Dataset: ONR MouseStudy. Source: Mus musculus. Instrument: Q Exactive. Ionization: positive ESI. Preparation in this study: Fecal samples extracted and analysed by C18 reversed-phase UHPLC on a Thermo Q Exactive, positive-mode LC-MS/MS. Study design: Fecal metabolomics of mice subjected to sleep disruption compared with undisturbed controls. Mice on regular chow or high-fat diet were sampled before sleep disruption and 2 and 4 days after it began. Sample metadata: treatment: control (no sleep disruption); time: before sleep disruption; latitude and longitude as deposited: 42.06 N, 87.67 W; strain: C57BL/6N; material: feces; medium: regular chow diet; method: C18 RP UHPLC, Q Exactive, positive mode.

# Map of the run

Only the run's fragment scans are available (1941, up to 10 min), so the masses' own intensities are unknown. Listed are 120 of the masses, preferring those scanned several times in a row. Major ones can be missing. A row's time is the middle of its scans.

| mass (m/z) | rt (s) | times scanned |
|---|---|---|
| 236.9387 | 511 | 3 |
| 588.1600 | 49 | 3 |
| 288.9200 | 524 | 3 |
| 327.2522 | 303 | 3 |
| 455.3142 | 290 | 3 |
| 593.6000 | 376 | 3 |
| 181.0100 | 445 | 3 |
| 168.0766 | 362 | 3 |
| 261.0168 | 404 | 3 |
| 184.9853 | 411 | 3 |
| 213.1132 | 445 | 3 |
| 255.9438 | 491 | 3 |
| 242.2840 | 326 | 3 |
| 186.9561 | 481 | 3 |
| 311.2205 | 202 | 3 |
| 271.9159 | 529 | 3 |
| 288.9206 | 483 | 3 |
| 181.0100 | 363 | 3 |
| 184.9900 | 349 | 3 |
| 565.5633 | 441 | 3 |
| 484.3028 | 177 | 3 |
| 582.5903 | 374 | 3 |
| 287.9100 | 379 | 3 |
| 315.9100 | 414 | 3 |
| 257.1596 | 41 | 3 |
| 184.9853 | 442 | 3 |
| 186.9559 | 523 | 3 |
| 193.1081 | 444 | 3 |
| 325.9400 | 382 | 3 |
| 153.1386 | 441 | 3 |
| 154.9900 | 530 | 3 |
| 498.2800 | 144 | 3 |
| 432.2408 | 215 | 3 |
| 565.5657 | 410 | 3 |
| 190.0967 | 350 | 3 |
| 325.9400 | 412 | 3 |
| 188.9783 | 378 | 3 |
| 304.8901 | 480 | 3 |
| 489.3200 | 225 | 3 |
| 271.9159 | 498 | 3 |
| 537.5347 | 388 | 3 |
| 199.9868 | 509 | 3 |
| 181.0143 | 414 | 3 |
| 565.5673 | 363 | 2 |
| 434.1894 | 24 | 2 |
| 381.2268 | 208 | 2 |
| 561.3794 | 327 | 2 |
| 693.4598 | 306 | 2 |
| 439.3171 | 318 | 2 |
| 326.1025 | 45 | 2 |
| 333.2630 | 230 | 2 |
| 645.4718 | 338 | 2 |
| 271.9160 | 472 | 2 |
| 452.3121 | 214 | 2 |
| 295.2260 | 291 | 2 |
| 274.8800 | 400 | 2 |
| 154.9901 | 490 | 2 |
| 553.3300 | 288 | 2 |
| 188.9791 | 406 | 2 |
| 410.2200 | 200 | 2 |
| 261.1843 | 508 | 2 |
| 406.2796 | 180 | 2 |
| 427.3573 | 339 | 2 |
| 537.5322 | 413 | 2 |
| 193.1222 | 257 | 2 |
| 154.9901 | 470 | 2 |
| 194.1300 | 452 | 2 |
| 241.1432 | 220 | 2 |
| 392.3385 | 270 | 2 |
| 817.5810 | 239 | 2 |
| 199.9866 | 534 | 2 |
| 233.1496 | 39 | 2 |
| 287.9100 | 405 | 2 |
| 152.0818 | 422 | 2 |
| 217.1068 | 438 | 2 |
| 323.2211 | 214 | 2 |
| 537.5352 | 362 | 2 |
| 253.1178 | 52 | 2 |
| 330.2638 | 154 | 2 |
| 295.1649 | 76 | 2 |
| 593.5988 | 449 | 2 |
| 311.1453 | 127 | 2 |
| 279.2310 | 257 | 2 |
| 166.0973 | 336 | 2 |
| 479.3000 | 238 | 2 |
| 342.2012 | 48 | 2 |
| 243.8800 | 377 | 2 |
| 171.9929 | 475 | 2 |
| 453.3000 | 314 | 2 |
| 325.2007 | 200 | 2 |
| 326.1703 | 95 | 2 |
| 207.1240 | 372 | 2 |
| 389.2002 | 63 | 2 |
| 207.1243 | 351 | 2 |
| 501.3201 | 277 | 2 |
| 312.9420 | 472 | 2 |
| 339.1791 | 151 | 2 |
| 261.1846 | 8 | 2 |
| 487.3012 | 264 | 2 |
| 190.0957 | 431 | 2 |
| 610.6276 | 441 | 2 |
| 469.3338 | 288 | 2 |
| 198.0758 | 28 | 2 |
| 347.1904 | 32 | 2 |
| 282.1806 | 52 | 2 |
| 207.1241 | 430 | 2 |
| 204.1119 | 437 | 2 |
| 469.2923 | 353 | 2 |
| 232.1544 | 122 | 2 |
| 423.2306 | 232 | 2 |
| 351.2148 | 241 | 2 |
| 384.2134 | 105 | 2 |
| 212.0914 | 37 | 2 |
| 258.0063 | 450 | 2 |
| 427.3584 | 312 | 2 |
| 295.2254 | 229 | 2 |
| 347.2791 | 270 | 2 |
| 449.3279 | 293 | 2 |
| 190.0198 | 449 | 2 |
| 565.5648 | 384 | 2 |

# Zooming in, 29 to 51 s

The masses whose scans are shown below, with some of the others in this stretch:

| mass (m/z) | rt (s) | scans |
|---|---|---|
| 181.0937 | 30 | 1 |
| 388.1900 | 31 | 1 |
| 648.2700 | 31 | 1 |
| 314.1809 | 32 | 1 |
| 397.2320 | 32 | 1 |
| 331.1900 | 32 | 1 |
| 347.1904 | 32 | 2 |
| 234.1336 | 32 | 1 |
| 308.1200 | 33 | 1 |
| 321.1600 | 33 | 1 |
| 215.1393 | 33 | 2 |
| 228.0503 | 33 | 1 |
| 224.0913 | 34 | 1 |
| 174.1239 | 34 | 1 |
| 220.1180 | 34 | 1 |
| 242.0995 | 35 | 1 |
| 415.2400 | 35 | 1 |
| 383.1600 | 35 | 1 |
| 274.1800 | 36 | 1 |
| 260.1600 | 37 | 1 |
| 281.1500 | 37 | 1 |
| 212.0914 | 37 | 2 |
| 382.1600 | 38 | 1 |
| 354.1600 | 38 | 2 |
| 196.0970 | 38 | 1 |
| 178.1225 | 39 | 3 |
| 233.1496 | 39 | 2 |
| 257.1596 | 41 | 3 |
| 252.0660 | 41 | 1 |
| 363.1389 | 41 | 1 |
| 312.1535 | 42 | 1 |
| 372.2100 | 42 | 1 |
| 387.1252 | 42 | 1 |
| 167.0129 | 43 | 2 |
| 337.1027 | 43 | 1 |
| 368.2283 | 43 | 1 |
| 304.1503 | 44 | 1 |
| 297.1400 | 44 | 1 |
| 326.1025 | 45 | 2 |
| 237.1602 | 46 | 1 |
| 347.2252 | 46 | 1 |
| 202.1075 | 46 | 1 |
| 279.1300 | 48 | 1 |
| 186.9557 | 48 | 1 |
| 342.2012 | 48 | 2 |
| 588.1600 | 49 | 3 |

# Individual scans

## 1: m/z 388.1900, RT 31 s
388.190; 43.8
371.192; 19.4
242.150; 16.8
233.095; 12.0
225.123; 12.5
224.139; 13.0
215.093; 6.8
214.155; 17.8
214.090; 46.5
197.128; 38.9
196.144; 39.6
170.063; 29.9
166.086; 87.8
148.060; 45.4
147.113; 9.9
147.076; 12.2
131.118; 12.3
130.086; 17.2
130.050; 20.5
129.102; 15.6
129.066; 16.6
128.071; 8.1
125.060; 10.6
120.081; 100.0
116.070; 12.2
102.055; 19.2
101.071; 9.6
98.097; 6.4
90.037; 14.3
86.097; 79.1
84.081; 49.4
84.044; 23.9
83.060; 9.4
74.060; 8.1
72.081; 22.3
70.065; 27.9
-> Formula candidates: C17H30N3O5S+, score 0.14. By mass alone: 130.050 C5H8NO3+, 120.081 C8H10N+, 116.070 C5H10NO2+, 102.055 C4H8NO2+, 101.071 C4H9N2O+, 98.097 C6H12N+, 86.097 C5H12N+, 84.081 C5H10N+, 84.044 C4H6NO+, 83.060 C4H7N2+, 74.060 C3H8NO+, 72.081 C4H10N+, 70.065 C4H8N+.

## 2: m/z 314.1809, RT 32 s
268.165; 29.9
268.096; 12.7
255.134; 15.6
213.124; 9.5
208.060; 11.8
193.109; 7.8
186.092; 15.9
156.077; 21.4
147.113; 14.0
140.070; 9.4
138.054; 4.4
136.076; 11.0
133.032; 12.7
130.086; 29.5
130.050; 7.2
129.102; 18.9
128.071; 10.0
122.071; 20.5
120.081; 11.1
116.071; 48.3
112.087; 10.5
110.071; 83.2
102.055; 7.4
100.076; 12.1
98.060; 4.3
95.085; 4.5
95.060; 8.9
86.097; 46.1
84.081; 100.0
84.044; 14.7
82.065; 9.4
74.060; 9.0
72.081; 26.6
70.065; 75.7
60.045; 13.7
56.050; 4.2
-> Formula candidates: C13H24N5O4+, score 0.09. By mass alone: 120.081 C8H10N+, 102.055 C4H8NO2+, 95.060 C5H7N2+, 86.097 C5H12N+, 84.081 C5H10N+, 84.044 C4H6NO+, 82.065 C5H8N+, 74.060 C3H8NO+, 72.081 C4H10N+, 70.065 C4H8N+, 60.045 C2H6NO+.

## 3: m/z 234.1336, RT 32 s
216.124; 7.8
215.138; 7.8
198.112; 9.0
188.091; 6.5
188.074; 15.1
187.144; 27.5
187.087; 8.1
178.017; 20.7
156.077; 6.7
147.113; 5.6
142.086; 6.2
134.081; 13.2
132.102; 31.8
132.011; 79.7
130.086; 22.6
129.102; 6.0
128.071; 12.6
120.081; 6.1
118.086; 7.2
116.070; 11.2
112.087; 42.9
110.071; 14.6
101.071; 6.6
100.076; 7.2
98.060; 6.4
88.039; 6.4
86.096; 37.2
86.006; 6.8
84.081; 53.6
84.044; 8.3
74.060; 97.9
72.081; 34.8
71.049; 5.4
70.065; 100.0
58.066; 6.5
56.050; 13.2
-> C10H20NO5+; most likely C10H19NO5 as [M+H]+. No structure assigned. Likely class: Carboxylic acids and derivatives.
Peak formulas, by exact mass:
m/z 56.050 C3H6N+ (C7H14O5 lost)
m/z 58.066 C3H8N+ (C7H12O5 lost)
m/z 70.065 C4H8N+ (C6H12O5 lost)
m/z 71.049 C4H7O+ (C6H13NO4 lost)
m/z 72.081 C4H10N+ (C6H10O5 lost)
m/z 74.060 C3H8NO+ (C7H12O4 lost)
m/z 84.044 C4H6NO+ (C6H14O4 lost)
m/z 84.081 C5H10N+ (C5H10O5 lost)
m/z 86.096 C5H12N+ (C5H8O5 lost)
m/z 88.039 C3H6NO2+ (C7H14O3 lost)
m/z 98.060 C5H8NO+ (C5H12O4 lost)
m/z 100.076 C5H10NO+ (C5H10O4 lost)
m/z 116.070 C5H10NO2+ (C5H10O3 lost)
m/z 118.086 C5H12NO2+ (C5H8O3 lost)
m/z 120.081 C8H10N+
m/z 128.071 C6H10NO2+ (C4H10O3 lost)
m/z 130.086 C6H12NO2+ (C4H8O3 lost)
m/z 132.102 C6H14NO2+ (C4H6O3 lost)
m/z 134.081 C5H12NO3+ (C5H8O2 lost)
m/z 142.086 C7H12NO2+ (C3H8O3 lost)
m/z 188.091 C8H14NO4+ (C2H6O lost)
m/z 198.112 C10H16NO3+ (2 H2O lost)
m/z 216.124 C10H18NO4+ (H2O lost)

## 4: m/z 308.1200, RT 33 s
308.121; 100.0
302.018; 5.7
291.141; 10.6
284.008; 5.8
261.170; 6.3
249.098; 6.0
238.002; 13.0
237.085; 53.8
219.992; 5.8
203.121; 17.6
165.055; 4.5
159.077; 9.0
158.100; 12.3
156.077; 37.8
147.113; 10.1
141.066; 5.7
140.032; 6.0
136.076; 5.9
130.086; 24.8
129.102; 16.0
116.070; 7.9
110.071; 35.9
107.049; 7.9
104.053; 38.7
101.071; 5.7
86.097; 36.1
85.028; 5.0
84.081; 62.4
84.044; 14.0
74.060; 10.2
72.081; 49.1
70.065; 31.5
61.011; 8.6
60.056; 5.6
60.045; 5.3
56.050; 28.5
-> C12H19N3NaO5+; most likely C12H19N3O5 as [M+Na]+. No structure assigned. A better scan would help confirm this.
Peak formulas, by exact mass:
m/z 56.050 C3H6N+
m/z 60.045 C2H6NO+
m/z 70.065 C4H8N+
m/z 72.081 C4H10N+
m/z 74.060 C3H8NO+
m/z 84.044 C4H6NO+
m/z 84.081 C5H10N+
m/z 85.028 C4H5O2+
m/z 86.097 C5H12N+
m/z 101.071 C4H9N2O+
m/z 107.049 C7H7O+
m/z 110.071 C5H8N3+ (C7H11NaO5 lost)
m/z 116.070 C5H10NO2+ (C7H9N2NaO3 lost)
m/z 129.102 C6H13N2O+ (C6H6NNaO4 lost)
m/z 130.086 C6H12NO2+ (C6H7N2NaO3 lost)
m/z 136.076 C8H10NO+ (C4H9N2NaO4 lost)
m/z 140.032 C4H7NNaO3+ (C8H12N2O2 lost)
m/z 141.066 C6H9N2O2+ (C6H10NNaO3 lost)
m/z 147.113 C6H15N2O2+ (C6H4NNaO3 lost)
m/z 156.077 C6H10N3O2+ (C6H9NaO3 lost)
m/z 159.077 C6H11N2O3+ (C6H8NNaO2 lost)
m/z 165.055 C9H9O3+ (C3H10N3NaO2 lost)
m/z 237.085 C9H14N2NaO4+ (C3H5NO lost)
m/z 308.121 precursor

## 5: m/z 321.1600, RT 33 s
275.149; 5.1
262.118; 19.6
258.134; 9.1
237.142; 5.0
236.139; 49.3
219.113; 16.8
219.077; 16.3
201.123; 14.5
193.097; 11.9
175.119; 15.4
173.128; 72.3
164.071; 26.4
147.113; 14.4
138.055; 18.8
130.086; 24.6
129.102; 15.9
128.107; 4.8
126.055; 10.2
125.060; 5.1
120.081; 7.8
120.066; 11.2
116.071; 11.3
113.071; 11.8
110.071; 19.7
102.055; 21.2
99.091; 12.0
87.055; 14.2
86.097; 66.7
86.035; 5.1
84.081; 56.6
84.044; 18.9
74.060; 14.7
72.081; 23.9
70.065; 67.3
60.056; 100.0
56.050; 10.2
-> Formula candidates: C12H25N4O4S+, score 0.23. By mass alone: 120.081 C8H10N+, 120.066 C4H10NO3+, 116.071 C5H10NO2+, 113.071 C5H9N2O+, 102.055 C4H8NO2+, 99.091 C5H11N2+, 87.055 C3H7N2O+, 86.097 C5H12N+, 84.081 C5H10N+, 84.044 C4H6NO+, 74.060 C3H8NO+, 72.081 C4H10N+, 70.065 C4H8N+, 56.050 C3H6N+.

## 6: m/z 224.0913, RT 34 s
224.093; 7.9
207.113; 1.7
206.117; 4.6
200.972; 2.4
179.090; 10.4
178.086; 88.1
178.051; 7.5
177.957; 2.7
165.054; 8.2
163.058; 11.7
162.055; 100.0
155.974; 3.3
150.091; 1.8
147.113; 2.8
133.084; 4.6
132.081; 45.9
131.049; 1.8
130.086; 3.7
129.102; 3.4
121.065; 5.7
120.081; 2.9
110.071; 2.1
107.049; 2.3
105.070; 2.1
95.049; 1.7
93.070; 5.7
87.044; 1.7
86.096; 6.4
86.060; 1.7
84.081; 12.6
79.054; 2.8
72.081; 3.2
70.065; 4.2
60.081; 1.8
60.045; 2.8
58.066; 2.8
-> C11H14NO4+; most likely C11H13NO4 as [M+H]+. No structure assigned. Likely class: Carboxylic acids and derivatives.
Peak formulas, by exact mass:
m/z 70.065 C4H8N+ (C7H6O4 lost)
m/z 84.081 C5H10N+ (C6H4O4 lost)
m/z 93.070 C7H9+ (C4H5NO4 lost)
m/z 121.065 C8H9O+ (C3H5NO3 lost)
m/z 132.081 C9H10N+ (C2H4O4 lost)
m/z 162.055 C9H8NO2+ (C2H6O2 lost)
m/z 165.054 C9H9O3+ (C2H5NO lost)
m/z 178.051 C9H8NO3+ (C2H6O lost)
m/z 178.086 C10H12NO2+ (CH2O2 lost)
m/z 224.093 precursor
Possible structures for C11H13NO4 [M+H]+ (probability):
2-(carboxymethylamino)-3-phenylpropanoic acid, O=C(O)CNC(Cc1ccccc1)C(=O)O 18%
not listed 82%

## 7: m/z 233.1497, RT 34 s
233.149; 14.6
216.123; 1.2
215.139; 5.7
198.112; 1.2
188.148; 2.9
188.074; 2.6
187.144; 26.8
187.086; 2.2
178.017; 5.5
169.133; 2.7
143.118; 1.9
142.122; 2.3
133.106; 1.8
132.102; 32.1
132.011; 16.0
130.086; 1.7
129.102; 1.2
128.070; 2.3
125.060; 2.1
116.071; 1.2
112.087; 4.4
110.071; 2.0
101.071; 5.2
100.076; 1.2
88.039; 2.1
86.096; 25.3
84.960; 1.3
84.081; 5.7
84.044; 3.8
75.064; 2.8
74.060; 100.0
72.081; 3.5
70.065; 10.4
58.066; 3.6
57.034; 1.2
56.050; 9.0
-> C10H21N2O4+; most likely C10H20N2O4 as [M+H]+. No structure assigned. Likely class: Carboxylic acids and derivatives.
Peak formulas, by exact mass:
m/z 56.050 C3H6N+ (C7H15NO4 lost)
m/z 70.065 C4H8N+ (C6H13NO4 lost)
m/z 74.060 C3H8NO+ (C7H13NO3 lost)
m/z 84.081 C5H10N+ (C5H11NO4 lost)
m/z 86.096 C5H12N+ (C5H9NO4 lost)
m/z 101.071 C4H9N2O+ (C6H12O3 lost)
m/z 132.102 C6H14NO2+ (C4H7NO2 lost)
m/z 187.144 C9H19N2O2+ (CH2O2 lost)
m/z 215.139 C10H19N2O3+ (H2O lost)
m/z 233.149 precursor

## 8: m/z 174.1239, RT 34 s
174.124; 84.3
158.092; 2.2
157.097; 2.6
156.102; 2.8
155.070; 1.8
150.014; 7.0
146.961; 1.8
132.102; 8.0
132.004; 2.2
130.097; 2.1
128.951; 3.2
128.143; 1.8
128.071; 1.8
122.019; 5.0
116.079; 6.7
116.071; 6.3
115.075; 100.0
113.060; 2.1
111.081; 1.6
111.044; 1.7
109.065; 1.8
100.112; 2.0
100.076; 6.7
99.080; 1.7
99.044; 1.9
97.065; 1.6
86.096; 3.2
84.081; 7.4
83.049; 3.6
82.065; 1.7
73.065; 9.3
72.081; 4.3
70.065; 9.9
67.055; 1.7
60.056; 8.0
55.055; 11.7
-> C7H16N3O2+; most likely C7H15N3O2 as [M+H]+. No structure assigned.
Peak formulas, by exact mass:
m/z 55.055 C4H7+ (C3H9N3O2 lost)
m/z 70.065 C4H8N+ (C3H8N2O2 lost)
m/z 72.081 C4H10N+ (C3H6N2O2 lost)
m/z 73.065 C4H9O+ (C3H7N3O lost)
m/z 84.081 C5H10N+ (C2H6N2O2 lost)
m/z 100.076 C5H10NO+ (C2H6N2O lost)
m/z 115.075 C6H11O2+ (CH5N3 lost)
m/z 116.071 C5H10NO2+ (C2H6N2 lost)
m/z 132.102 C6H14NO2+ (CH2N2 lost)
m/z 174.124 precursor

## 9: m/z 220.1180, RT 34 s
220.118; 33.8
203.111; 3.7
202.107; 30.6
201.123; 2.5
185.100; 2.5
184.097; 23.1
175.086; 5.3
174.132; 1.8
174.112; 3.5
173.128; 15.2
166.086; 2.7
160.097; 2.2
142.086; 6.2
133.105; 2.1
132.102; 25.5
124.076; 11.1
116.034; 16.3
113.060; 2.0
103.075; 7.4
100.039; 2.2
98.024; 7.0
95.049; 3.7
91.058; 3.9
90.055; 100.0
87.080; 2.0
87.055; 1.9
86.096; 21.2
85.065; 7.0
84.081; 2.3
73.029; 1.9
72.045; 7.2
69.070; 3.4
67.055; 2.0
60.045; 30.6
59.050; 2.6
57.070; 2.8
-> Formula C9H17NO5, ion [M+H]+. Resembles pantothenic acid (CC(C)(CO)C(O)C(O)=NCCC(=O)O) but not peak for peak; possibly an isomer. Belongs to Organooxygen compounds.
Peak formulas, by exact mass:
m/z 57.070 C4H9+ (C5H9NO5 lost)
m/z 59.050 C3H7O+ (C6H11NO4 lost)
m/z 67.055 C5H7+ (C4H11NO5 lost)
m/z 69.070 C5H9+ (C4H9NO5 lost)
m/z 72.045 C3H6NO+ (C6H12O4 lost)
m/z 73.029 C3H5O2+ (C6H13NO3 lost)
m/z 85.065 C5H9O+ (C4H9NO4 lost)
m/z 86.096 C5H12N+ (C4H6O5 lost)
m/z 87.080 C5H11O+ (C4H7NO4 lost)
m/z 90.055 C3H8NO2+ (C6H10O3 lost)
m/z 95.049 C6H7O+
m/z 98.024 C4H4NO2+
m/z 100.039 C4H6NO2+ (C5H12O3 lost)
m/z 103.075 C5H11O2+ (C4H7NO3 lost)
m/z 113.060 C6H9O2+ (C3H9NO3 lost)
m/z 116.034 C4H6NO3+ (C5H12O2 lost)
m/z 124.076 C7H10NO+
m/z 142.086 C7H12NO2+ (C2H6O3 lost)
m/z 160.097 C7H14NO3+ (C2H4O2 lost)
m/z 166.086 C9H12NO2+ (3 H2O lost)
m/z 174.112 C8H16NO3+ (CH2O2 lost)
m/z 184.097 C9H14NO3+ (2 H2O lost)
m/z 202.107 C9H16NO4+ (H2O lost)
m/z 220.118 precursor

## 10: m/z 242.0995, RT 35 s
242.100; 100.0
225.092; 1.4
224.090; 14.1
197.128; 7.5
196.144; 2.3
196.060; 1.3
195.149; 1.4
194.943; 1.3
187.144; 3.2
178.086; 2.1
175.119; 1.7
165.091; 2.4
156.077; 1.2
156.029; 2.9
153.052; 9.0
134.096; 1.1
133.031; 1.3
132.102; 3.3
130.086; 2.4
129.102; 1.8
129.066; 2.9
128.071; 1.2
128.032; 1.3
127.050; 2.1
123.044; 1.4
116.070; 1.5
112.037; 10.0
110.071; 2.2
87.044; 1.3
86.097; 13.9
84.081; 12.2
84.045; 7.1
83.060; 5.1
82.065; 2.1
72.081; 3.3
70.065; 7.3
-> Appears at about the same time as scan 9, and together they fit one molecule, C9H17NO5, as [M+H]+ there and [M+Na]+ here. So this ion is probably C9H17NNaO5+.
Peak formulas, by exact mass:
m/z 70.065 C4H8N+ (C5H9NaO5 lost)
m/z 72.081 C4H10N+ (C5H7NaO5 lost)
m/z 82.065 C5H8N+ (C4H9NaO5 lost)
m/z 84.045 C4H6NO+ (C5H11NaO4 lost)
m/z 84.081 C5H10N+ (C4H7NaO5 lost)
m/z 86.097 C5H12N+ (C4H5NaO5 lost)
m/z 87.044 C4H7O2+ (C5H10NNaO3 lost)
m/z 112.037 C3H7NNaO2+ (C6H10O3 lost)
m/z 116.070 C5H10NO2+ (C4H7NaO3 lost)
m/z 123.044 C7H7O2+
m/z 128.032 C3H7NNaO3+ (C6H10O2 lost)
m/z 128.071 C6H10NO2+ (C3H7NaO3 lost)
m/z 130.086 C6H12NO2+ (C3H5NaO3 lost)
m/z 132.102 C6H14NO2+ (C3H3NaO3 lost)
m/z 153.052 C6H10NaO3+ (C3H7NO2 lost)
m/z 224.090 C9H15NNaO4+ (H2O lost)
m/z 242.100 precursor
Possible structures for C9H17NO5 [M+Na]+ (probability):
pantothenic acid, CC(C)(CO)C(O)C(=O)NCCC(=O)O 18%
not listed 82%

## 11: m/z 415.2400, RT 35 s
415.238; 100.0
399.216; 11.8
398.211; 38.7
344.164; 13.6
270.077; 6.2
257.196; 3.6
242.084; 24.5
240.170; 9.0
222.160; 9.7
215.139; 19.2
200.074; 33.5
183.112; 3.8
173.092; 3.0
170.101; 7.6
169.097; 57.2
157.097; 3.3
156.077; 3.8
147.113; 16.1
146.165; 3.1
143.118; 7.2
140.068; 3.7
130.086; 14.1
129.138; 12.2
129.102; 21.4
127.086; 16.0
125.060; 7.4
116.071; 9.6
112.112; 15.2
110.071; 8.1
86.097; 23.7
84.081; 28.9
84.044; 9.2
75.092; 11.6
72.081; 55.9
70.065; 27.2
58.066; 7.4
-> Formula candidates: C15H35N4O9+, score 0.26; C19H35N4O4S+, score 0.13. By mass alone: 146.165 C7H20N3+, 129.138 C7H17N2+, 116.071 C5H10NO2+, 112.112 C7H14N+, 86.097 C5H12N+, 84.081 C5H10N+, 84.044 C4H6NO+, 75.092 C3H11N2+, 72.081 C4H10N+, 70.065 C4H8N+, 58.066 C3H8N+.

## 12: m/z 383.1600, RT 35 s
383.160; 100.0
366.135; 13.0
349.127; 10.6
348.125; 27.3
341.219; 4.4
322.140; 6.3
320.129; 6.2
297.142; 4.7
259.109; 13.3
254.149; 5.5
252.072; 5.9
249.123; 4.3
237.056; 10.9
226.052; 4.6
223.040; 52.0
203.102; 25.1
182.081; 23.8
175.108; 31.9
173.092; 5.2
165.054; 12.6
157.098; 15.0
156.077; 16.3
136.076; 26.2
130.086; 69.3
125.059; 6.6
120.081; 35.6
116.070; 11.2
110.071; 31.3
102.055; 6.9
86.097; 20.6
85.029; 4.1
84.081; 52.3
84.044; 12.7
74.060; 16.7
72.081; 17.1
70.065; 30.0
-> Formula C21H22N2O5 ([M+H]+), rings plus double bonds: 12. No structure assigned.
Peak formulas, by exact mass:
m/z 70.065 C4H8N+
m/z 72.081 C4H10N+
m/z 74.060 C3H8NO+
m/z 84.044 C4H6NO+
m/z 84.081 C5H10N+
m/z 85.029 C4H5O2+
m/z 86.097 C5H12N+
m/z 102.055 C4H8NO2+
m/z 116.070 C5H10NO2+
m/z 120.081 C8H10N+
m/z 125.059 C7H9O2+
m/z 130.086 C6H12NO2+
m/z 136.076 C8H10NO+
m/z 157.098 C7H13N2O2+
m/z 165.054 C9H9O3+
m/z 173.092 C7H13N2O3+
m/z 175.108 C7H15N2O3+
m/z 182.081 C9H12NO3+
m/z 203.102 C8H15N2O4+ (C13H8O lost)
m/z 237.056 C15H9O3+ (C6H14N2O2 lost)
m/z 249.123 C13H17N2O3+ (C8H6O2 lost)
m/z 259.109 C14H15N2O3+ (C7H8O2 lost)
m/z 320.129 C20H18NO3+ (CH5NO2 lost)
m/z 348.125 C21H18NO4+ (H2O + NH3 lost)
m/z 366.135 C21H20NO5+ (NH3 lost)
m/z 383.160 precursor

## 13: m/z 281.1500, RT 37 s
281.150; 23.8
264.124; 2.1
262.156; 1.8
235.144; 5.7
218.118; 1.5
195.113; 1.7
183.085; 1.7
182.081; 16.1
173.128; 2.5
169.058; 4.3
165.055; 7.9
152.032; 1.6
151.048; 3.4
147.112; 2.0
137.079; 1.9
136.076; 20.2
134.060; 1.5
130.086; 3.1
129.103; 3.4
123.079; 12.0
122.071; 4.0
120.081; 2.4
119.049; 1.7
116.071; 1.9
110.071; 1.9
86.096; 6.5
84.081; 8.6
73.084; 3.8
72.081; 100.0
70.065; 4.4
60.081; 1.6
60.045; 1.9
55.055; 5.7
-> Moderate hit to Val-Tyr, c1(O)ccc(CC(NC(=O)C(N)C(C)C)C(=O)O)cc1; C14H20N2O4 as [M+H]+. The formula is firmer than the structure. (Carboxylic acids and derivatives).
Peak formulas, by exact mass:
m/z 55.055 C4H7+
m/z 72.081 C4H10N+
m/z 119.049 C8H7O+ (C6H14N2O3 lost)
m/z 136.076 C8H10NO+ (C6H11NO3 lost)
m/z 165.055 C9H9O3+ (C5H12N2O lost)
m/z 182.081 C9H12NO3+ (C5H9NO lost)
m/z 235.144 C13H19N2O2+ (CH2O2 lost)
m/z 281.150 precursor

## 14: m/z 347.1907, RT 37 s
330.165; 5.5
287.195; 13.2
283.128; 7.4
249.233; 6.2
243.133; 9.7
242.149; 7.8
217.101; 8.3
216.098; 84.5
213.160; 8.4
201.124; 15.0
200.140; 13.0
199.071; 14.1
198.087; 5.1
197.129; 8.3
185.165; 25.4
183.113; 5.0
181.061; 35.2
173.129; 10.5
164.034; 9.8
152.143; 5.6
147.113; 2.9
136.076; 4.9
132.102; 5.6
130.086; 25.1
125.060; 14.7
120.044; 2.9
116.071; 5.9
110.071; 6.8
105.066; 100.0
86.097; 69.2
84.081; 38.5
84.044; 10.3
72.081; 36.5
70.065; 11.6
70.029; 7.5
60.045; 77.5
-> [M+H]+ of C14H26N4O6; a weak lead is Ser-Gln-Ile, CCC(C)C(NC(=O)C(CCC(N)=O)NC(=O)C(N)CO)C(=O)O or something close to it. Likely class: Carboxylic acids and derivatives.
Peak formulas, by exact mass:
m/z 60.045 C2H6NO+
m/z 70.029 C3H4NO+
m/z 70.065 C4H8N+
m/z 72.081 C4H10N+
m/z 84.044 C4H6NO+
m/z 84.081 C5H10N+
m/z 86.097 C5H12N+
m/z 105.066 C3H9N2O2+
m/z 110.071 C5H8N3+
m/z 116.071 C5H10NO2+
m/z 125.060 C7H9O2+
m/z 130.086 C6H12NO2+
m/z 132.102 C6H14NO2+
m/z 136.076 C8H10NO+
m/z 152.143 C10H18N+ (C4H9N3O6 lost)
m/z 164.034 C8H6NO3+
m/z 173.129 C8H17N2O2+ (C6H10N2O4 lost)
m/z 181.061 C8H9N2O3+
m/z 183.113 C9H15N2O2+ (C5H12N2O4 lost)
m/z 185.165 C10H21N2O+ (C4H6N2O5 lost)
m/z 197.129 C10H17N2O2+ (C4H10N2O4 lost)
m/z 198.087 C8H12N3O3+ (C6H15NO3 lost)
m/z 199.071 C8H11N2O4+ (C6H16N2O2 lost)
m/z 200.140 C9H18N3O2+ (C5H9NO4 lost)
m/z 201.124 C9H17N2O3+ (C5H10N2O3 lost)
m/z 213.160 C11H21N2O2+ (C3H6N2O4 lost)
m/z 216.098 C8H14N3O4+ (C6H13NO2 lost)
m/z 242.149 C11H20N3O3+ (C3H7NO3 lost)
m/z 243.133 C11H19N2O4+ (C3H8N2O2 lost)
m/z 283.128 C13H19N2O5+
m/z 330.165 C14H24N3O6+ (NH3 lost)
Possible structures for C14H26N4O6 [M+H]+ (probability):
Ser-Gln-Ile, CCC(C)C(NC(=O)C(CCC(N)=O)NC(=O)C(N)CO)C(=O)O 13%
Ser-Gln-Leu, CC(C)CC(NC(=O)C(CCC(N)=O)NC(=O)C(N)CO)C(=O)O 10%
not listed 77%

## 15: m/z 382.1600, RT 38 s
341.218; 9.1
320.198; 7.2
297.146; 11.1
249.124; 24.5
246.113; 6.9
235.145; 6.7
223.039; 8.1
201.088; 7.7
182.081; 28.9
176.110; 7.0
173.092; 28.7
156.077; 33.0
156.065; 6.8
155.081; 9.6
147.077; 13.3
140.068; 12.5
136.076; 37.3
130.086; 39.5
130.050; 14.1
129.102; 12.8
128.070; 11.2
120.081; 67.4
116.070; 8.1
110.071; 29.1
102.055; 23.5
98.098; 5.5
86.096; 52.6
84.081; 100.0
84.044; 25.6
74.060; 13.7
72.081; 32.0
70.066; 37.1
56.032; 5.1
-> [M+H]+ of C17H23N3O7; a weak lead is Ala-Glu-Tyr, CC(N)C(=O)NC(CCC(=O)O)C(=O)NC(Cc1ccc(O)cc1)C(=O)O or something close to it.
Peak formulas, by exact mass:
m/z 70.066 C4H8N+
m/z 72.081 C4H10N+
m/z 74.060 C3H8NO+
m/z 84.044 C4H6NO+
m/z 84.081 C5H10N+
m/z 86.096 C5H12N+
m/z 98.098 C6H12N+
m/z 102.055 C4H8NO2+
m/z 110.071 C5H8N3+
m/z 116.070 C5H10NO2+
m/z 120.081 C8H10N+
m/z 128.070 C6H10NO2+
m/z 129.102 C6H13N2O+
m/z 130.050 C5H8NO3+
m/z 130.086 C6H12NO2+
m/z 136.076 C8H10NO+
m/z 147.077 C5H11N2O3+
m/z 155.081 C7H11N2O2+
m/z 156.065 C7H10NO3+
m/z 156.077 C6H10N3O2+
m/z 173.092 C7H13N2O3+
m/z 182.081 C9H12NO3+
m/z 201.088 C8H13N2O4+ (C9H11NO3 lost)
m/z 235.145 C13H19N2O2+ (C4H5NO5 lost)
m/z 246.113 C14H16NO3+ (C3H8N2O4 lost)
m/z 249.124 C13H17N2O3+ (C4H7NO4 lost)
m/z 297.146 C14H21N2O5+ (C3H3NO2 lost)
Possible structures for C17H23N3O7 [M+H]+ (probability):
Ala-Glu-Tyr, CC(N)C(=O)NC(CCC(=O)O)C(=O)NC(Cc1ccc(O)cc1)C(=O)O 11%
not listed 89%

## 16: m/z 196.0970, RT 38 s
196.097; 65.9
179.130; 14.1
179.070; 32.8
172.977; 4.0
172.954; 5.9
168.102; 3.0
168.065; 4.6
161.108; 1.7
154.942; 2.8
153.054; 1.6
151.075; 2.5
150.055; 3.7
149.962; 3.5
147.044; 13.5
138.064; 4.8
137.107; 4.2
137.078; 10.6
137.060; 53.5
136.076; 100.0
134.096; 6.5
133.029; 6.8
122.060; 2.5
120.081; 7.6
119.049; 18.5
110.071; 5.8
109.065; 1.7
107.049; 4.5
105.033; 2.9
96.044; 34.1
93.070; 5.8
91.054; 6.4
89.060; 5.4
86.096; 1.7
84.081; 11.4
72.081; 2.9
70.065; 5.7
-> [M+H]+ of C10H13NO3. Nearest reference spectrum Tyrosine methyl ester, COC(=O)C(N)Cc1ccc(O)cc1; the fit is partial, so an isomer is as likely. (Organic acids and derivatives > Carboxylic acids and derivatives).
Peak formulas, by exact mass:
m/z 91.054 C7H7+ (C3H7NO3 lost)
m/z 119.049 C8H7O+ (C2H7NO2 lost)
m/z 136.076 C8H10NO+ (C2H4O2 lost)
m/z 137.060 C8H9O2+ (C2H5NO lost)
m/z 147.044 C9H7O2+
m/z 151.075 C9H11O2+ (CH3NO lost)
m/z 179.070 C10H11O3+ (NH3 lost)
m/z 196.097 precursor

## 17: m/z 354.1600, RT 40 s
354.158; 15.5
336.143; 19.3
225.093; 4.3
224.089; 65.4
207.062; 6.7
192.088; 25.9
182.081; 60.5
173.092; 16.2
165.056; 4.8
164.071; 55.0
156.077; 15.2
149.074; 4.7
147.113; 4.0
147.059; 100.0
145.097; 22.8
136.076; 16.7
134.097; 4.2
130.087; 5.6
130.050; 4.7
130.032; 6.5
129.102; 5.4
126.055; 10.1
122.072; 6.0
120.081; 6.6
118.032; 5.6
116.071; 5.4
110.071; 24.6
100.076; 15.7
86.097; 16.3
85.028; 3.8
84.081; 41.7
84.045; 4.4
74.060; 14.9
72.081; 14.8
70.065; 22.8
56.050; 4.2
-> By mass alone: 120.081 C8H10N+, 116.071 C5H10NO2+, 86.097 C5H12N+, 84.081 C5H10N+, 74.060 C3H8NO+, 72.081 C4H10N+, 70.065 C4H8N+.

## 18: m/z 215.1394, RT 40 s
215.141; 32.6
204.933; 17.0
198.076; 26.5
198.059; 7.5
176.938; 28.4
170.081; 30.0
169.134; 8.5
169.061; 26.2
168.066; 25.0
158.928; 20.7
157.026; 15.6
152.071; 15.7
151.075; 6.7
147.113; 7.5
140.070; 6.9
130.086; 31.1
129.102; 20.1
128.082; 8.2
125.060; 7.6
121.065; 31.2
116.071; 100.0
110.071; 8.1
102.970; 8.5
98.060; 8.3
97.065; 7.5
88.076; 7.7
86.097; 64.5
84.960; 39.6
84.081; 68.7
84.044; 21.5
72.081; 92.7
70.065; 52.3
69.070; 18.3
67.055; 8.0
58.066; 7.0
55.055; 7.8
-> C10H19N2O3+; most likely C10H18N2O3 as [M+H]+. No structure assigned. Likely class: Carboxylic acids and derivatives.
Peak formulas, by exact mass:
m/z 55.055 C4H7+ (C6H12N2O3 lost)
m/z 58.066 C3H8N+ (C7H11NO3 lost)
m/z 67.055 C5H7+ (C5H12N2O3 lost)
m/z 69.070 C5H9+ (C5H10N2O3 lost)
m/z 70.065 C4H8N+ (C6H11NO3 lost)
m/z 72.081 C4H10N+ (C6H9NO3 lost)
m/z 84.044 C4H6NO+ (C6H13NO2 lost)
m/z 84.081 C5H10N+ (C5H9NO3 lost)
m/z 86.097 C5H12N+ (C5H7NO3 lost)
m/z 88.076 C4H10NO+ (C6H9NO2 lost)
m/z 97.065 C6H9O+ (C4H10N2O2 lost)
m/z 98.060 C5H8NO+ (C5H11NO2 lost)
m/z 116.071 C5H10NO2+ (C5H9NO lost)
m/z 121.065 C8H9O+
m/z 125.060 C7H9O2+ (C3H10N2O lost)
m/z 129.102 C6H13N2O+ (C4H6O2 lost)
m/z 130.086 C6H12NO2+ (C4H7NO lost)
m/z 140.070 C7H10NO2+ (C3H9NO lost)
m/z 147.113 C6H15N2O2+ (C4H4O lost)
m/z 151.075 C9H11O2+
m/z 152.071 C8H10NO2+
m/z 169.134 C9H17N2O+ (CH2O2 lost)
m/z 170.081 C8H12NO3+ (C2H7N lost)
m/z 215.141 precursor

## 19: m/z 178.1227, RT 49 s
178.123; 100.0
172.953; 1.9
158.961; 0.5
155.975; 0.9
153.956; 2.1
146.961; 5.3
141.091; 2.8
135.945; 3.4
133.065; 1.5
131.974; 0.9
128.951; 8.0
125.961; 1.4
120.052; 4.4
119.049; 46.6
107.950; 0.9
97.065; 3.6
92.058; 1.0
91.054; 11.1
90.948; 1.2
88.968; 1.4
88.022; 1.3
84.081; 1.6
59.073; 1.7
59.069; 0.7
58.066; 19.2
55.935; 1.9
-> [M]+ of C11H16NO; a weak lead is trimethyl(phenacyl)azanium, C[N+](C)(C)CC(=O)c1ccccc1 or something close to it.
Peak formulas, by exact mass:
m/z 58.066 C3H8N+ (C8H8O lost)
m/z 91.054 C7H7+ (C4H9NO lost)
m/z 97.065 C6H9O+ (C5H7N lost)
m/z 119.049 C8H7O+ (C3H9N lost)
m/z 178.123 precursor
Possible structures for C11H16NO [M]+ (probability):
trimethyl(phenacyl)azanium, C[N+](C)(C)CC(=O)c1ccccc1 44%
not listed 56%

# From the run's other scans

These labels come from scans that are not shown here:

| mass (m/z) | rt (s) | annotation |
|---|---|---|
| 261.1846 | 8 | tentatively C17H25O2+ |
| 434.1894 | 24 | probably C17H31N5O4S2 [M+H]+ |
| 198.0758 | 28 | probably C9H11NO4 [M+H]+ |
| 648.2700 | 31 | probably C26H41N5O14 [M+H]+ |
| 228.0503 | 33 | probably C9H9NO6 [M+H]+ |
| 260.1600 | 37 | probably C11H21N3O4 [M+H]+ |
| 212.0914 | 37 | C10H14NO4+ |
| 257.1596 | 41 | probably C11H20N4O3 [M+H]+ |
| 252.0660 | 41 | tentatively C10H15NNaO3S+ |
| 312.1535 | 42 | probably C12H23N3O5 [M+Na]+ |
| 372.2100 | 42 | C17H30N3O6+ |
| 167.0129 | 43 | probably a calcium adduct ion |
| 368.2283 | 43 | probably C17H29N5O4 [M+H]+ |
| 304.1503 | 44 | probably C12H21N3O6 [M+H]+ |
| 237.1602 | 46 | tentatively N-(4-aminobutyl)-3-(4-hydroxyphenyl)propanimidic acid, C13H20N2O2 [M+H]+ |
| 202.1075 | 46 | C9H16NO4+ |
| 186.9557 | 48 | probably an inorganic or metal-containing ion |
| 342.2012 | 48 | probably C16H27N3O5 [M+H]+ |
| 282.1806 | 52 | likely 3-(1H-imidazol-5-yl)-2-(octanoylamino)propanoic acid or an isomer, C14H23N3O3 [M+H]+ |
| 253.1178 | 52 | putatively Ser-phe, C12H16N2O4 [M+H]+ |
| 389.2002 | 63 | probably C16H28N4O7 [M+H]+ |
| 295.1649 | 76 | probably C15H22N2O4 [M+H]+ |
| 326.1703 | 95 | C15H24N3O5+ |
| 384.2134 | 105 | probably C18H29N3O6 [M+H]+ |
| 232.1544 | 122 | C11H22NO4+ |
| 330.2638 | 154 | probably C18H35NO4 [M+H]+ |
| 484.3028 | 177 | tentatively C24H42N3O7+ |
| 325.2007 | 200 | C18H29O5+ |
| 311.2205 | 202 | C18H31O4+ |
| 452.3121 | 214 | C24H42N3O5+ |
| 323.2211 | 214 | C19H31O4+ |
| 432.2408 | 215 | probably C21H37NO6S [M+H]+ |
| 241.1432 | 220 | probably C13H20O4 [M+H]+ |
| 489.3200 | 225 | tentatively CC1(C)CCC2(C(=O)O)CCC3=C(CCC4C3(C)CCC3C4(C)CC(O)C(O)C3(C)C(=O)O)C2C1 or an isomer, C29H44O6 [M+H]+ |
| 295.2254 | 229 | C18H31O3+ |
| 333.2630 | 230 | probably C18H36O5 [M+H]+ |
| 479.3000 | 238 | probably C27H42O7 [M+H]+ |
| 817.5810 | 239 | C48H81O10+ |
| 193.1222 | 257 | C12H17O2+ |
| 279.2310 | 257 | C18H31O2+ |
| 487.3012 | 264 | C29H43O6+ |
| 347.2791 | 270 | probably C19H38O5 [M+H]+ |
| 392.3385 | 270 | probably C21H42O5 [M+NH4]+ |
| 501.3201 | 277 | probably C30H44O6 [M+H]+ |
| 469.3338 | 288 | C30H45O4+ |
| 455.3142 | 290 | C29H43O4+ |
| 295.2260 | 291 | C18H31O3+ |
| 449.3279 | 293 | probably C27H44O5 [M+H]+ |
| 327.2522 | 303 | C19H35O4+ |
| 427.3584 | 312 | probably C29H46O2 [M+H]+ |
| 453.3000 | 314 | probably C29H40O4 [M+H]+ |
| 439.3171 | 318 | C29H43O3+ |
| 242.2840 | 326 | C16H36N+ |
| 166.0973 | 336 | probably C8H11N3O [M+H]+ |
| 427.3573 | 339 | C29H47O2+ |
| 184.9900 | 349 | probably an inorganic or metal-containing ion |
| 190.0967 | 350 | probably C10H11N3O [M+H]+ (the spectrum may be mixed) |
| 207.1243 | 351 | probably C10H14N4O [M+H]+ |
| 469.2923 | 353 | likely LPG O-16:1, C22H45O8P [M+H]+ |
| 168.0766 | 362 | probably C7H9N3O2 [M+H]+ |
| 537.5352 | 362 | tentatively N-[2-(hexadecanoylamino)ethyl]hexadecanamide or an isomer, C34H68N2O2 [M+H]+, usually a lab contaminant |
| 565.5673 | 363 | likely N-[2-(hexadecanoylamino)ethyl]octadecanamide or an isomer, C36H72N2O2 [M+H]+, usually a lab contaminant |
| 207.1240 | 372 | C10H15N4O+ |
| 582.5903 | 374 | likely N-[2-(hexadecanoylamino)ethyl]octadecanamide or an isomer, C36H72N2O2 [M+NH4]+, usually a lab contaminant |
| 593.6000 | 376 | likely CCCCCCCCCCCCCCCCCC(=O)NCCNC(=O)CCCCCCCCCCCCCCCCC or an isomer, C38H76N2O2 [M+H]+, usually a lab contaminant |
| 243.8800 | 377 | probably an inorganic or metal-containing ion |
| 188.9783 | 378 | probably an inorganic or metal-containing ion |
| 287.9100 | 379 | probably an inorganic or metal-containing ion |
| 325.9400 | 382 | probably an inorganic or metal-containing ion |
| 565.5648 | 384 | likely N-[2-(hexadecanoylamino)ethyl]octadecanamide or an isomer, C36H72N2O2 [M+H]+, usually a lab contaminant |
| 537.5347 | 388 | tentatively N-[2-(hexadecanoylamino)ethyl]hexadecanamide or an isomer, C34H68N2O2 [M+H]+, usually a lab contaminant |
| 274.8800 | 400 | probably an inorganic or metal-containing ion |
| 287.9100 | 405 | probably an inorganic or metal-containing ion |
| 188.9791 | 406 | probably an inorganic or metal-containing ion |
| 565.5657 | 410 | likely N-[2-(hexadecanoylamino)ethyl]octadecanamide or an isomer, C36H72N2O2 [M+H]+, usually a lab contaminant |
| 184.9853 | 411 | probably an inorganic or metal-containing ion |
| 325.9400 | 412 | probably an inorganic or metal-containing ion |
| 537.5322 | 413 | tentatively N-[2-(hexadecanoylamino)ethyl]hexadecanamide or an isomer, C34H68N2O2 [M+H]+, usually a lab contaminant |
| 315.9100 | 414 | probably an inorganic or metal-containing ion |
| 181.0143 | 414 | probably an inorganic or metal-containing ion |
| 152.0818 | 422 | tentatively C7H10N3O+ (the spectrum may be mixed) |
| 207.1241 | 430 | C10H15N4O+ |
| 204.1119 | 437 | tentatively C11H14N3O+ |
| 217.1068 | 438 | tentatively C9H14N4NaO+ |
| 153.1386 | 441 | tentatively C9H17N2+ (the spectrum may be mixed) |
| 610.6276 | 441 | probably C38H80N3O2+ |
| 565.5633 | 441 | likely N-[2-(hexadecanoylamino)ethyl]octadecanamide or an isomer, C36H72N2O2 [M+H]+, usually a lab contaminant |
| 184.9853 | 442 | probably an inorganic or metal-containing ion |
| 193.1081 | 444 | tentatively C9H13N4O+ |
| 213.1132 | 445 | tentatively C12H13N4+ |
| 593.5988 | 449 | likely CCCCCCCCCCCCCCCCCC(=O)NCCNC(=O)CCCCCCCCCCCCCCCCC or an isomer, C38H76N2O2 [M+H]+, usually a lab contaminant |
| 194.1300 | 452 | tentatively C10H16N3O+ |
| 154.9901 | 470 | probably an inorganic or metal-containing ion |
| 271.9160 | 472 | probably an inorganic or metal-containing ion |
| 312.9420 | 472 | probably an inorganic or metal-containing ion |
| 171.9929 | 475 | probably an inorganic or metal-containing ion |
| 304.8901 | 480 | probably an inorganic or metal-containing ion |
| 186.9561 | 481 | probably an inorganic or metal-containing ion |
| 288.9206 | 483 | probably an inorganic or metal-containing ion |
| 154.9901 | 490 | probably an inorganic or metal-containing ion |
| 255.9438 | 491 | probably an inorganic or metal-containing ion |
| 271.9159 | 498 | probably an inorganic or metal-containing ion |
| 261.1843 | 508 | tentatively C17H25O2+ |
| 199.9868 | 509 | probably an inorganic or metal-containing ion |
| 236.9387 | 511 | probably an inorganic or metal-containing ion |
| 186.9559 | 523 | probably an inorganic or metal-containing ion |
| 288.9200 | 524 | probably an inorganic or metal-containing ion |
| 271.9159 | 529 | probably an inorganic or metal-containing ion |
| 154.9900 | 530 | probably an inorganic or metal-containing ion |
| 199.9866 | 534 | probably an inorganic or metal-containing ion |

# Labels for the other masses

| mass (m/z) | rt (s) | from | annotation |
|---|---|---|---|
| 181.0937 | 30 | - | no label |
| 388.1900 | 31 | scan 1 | no label |
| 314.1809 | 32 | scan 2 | no label |
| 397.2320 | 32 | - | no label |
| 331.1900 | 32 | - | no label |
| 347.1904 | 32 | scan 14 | tentatively Ser-Gln-Ile or an isomer, C14H26N4O6 [M+H]+ |
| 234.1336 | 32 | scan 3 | probably C10H19NO5 [M+H]+ |
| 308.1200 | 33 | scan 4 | probably C12H19N3O5 [M+Na]+ |
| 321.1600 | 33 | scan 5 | no label |
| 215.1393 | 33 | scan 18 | probably C10H18N2O3 [M+H]+ |
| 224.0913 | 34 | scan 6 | probably C11H13NO4 [M+H]+ |
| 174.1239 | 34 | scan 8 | probably C7H15N3O2 [M+H]+ |
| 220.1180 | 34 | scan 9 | tentatively pantothenic acid or an isomer, C9H17NO5 [M+H]+ |
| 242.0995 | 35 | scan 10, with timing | probably [M+Na]+ of the molecule that gives 220.1180 (tentatively pantothenic acid or an isomer) |
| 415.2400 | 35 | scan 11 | no label |
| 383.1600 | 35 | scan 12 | probably C21H22N2O5 [M+H]+ |
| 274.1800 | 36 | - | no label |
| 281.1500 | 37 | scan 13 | tentatively Val-Tyr or an isomer, C14H20N2O4 [M+H]+ |
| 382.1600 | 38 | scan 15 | tentatively Ala-Glu-Tyr or an isomer, C17H23N3O7 [M+H]+ |
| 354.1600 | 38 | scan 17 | no label |
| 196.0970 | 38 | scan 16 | tentatively Tyrosine methyl ester or an isomer, C10H13NO3 [M+H]+ |
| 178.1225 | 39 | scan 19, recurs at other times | tentatively trimethyl(phenacyl)azanium or an isomer, C11H16NO [M]+ (perhaps background, or a peak's tail) |
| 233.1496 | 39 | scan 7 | probably C10H20N2O4 [M+H]+ |
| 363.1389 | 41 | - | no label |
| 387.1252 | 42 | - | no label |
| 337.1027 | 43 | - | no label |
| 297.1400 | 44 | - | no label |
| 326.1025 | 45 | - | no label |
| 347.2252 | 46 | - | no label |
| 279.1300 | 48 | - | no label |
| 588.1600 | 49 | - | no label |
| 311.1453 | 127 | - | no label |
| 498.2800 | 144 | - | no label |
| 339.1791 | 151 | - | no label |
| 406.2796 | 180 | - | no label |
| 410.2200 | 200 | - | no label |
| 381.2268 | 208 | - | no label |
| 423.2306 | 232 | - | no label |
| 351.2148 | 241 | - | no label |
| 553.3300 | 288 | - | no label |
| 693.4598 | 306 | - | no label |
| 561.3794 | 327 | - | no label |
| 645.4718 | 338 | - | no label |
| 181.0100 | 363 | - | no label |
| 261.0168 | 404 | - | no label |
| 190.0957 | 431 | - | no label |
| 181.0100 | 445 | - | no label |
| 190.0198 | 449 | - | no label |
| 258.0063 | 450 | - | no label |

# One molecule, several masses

- At 34 s, 2 masses probably come from one molecule, tentatively pantothenic acid or an isomer (C9H17NO5): 220.1180 [M+H]+ and 242.0995 [M+Na]+.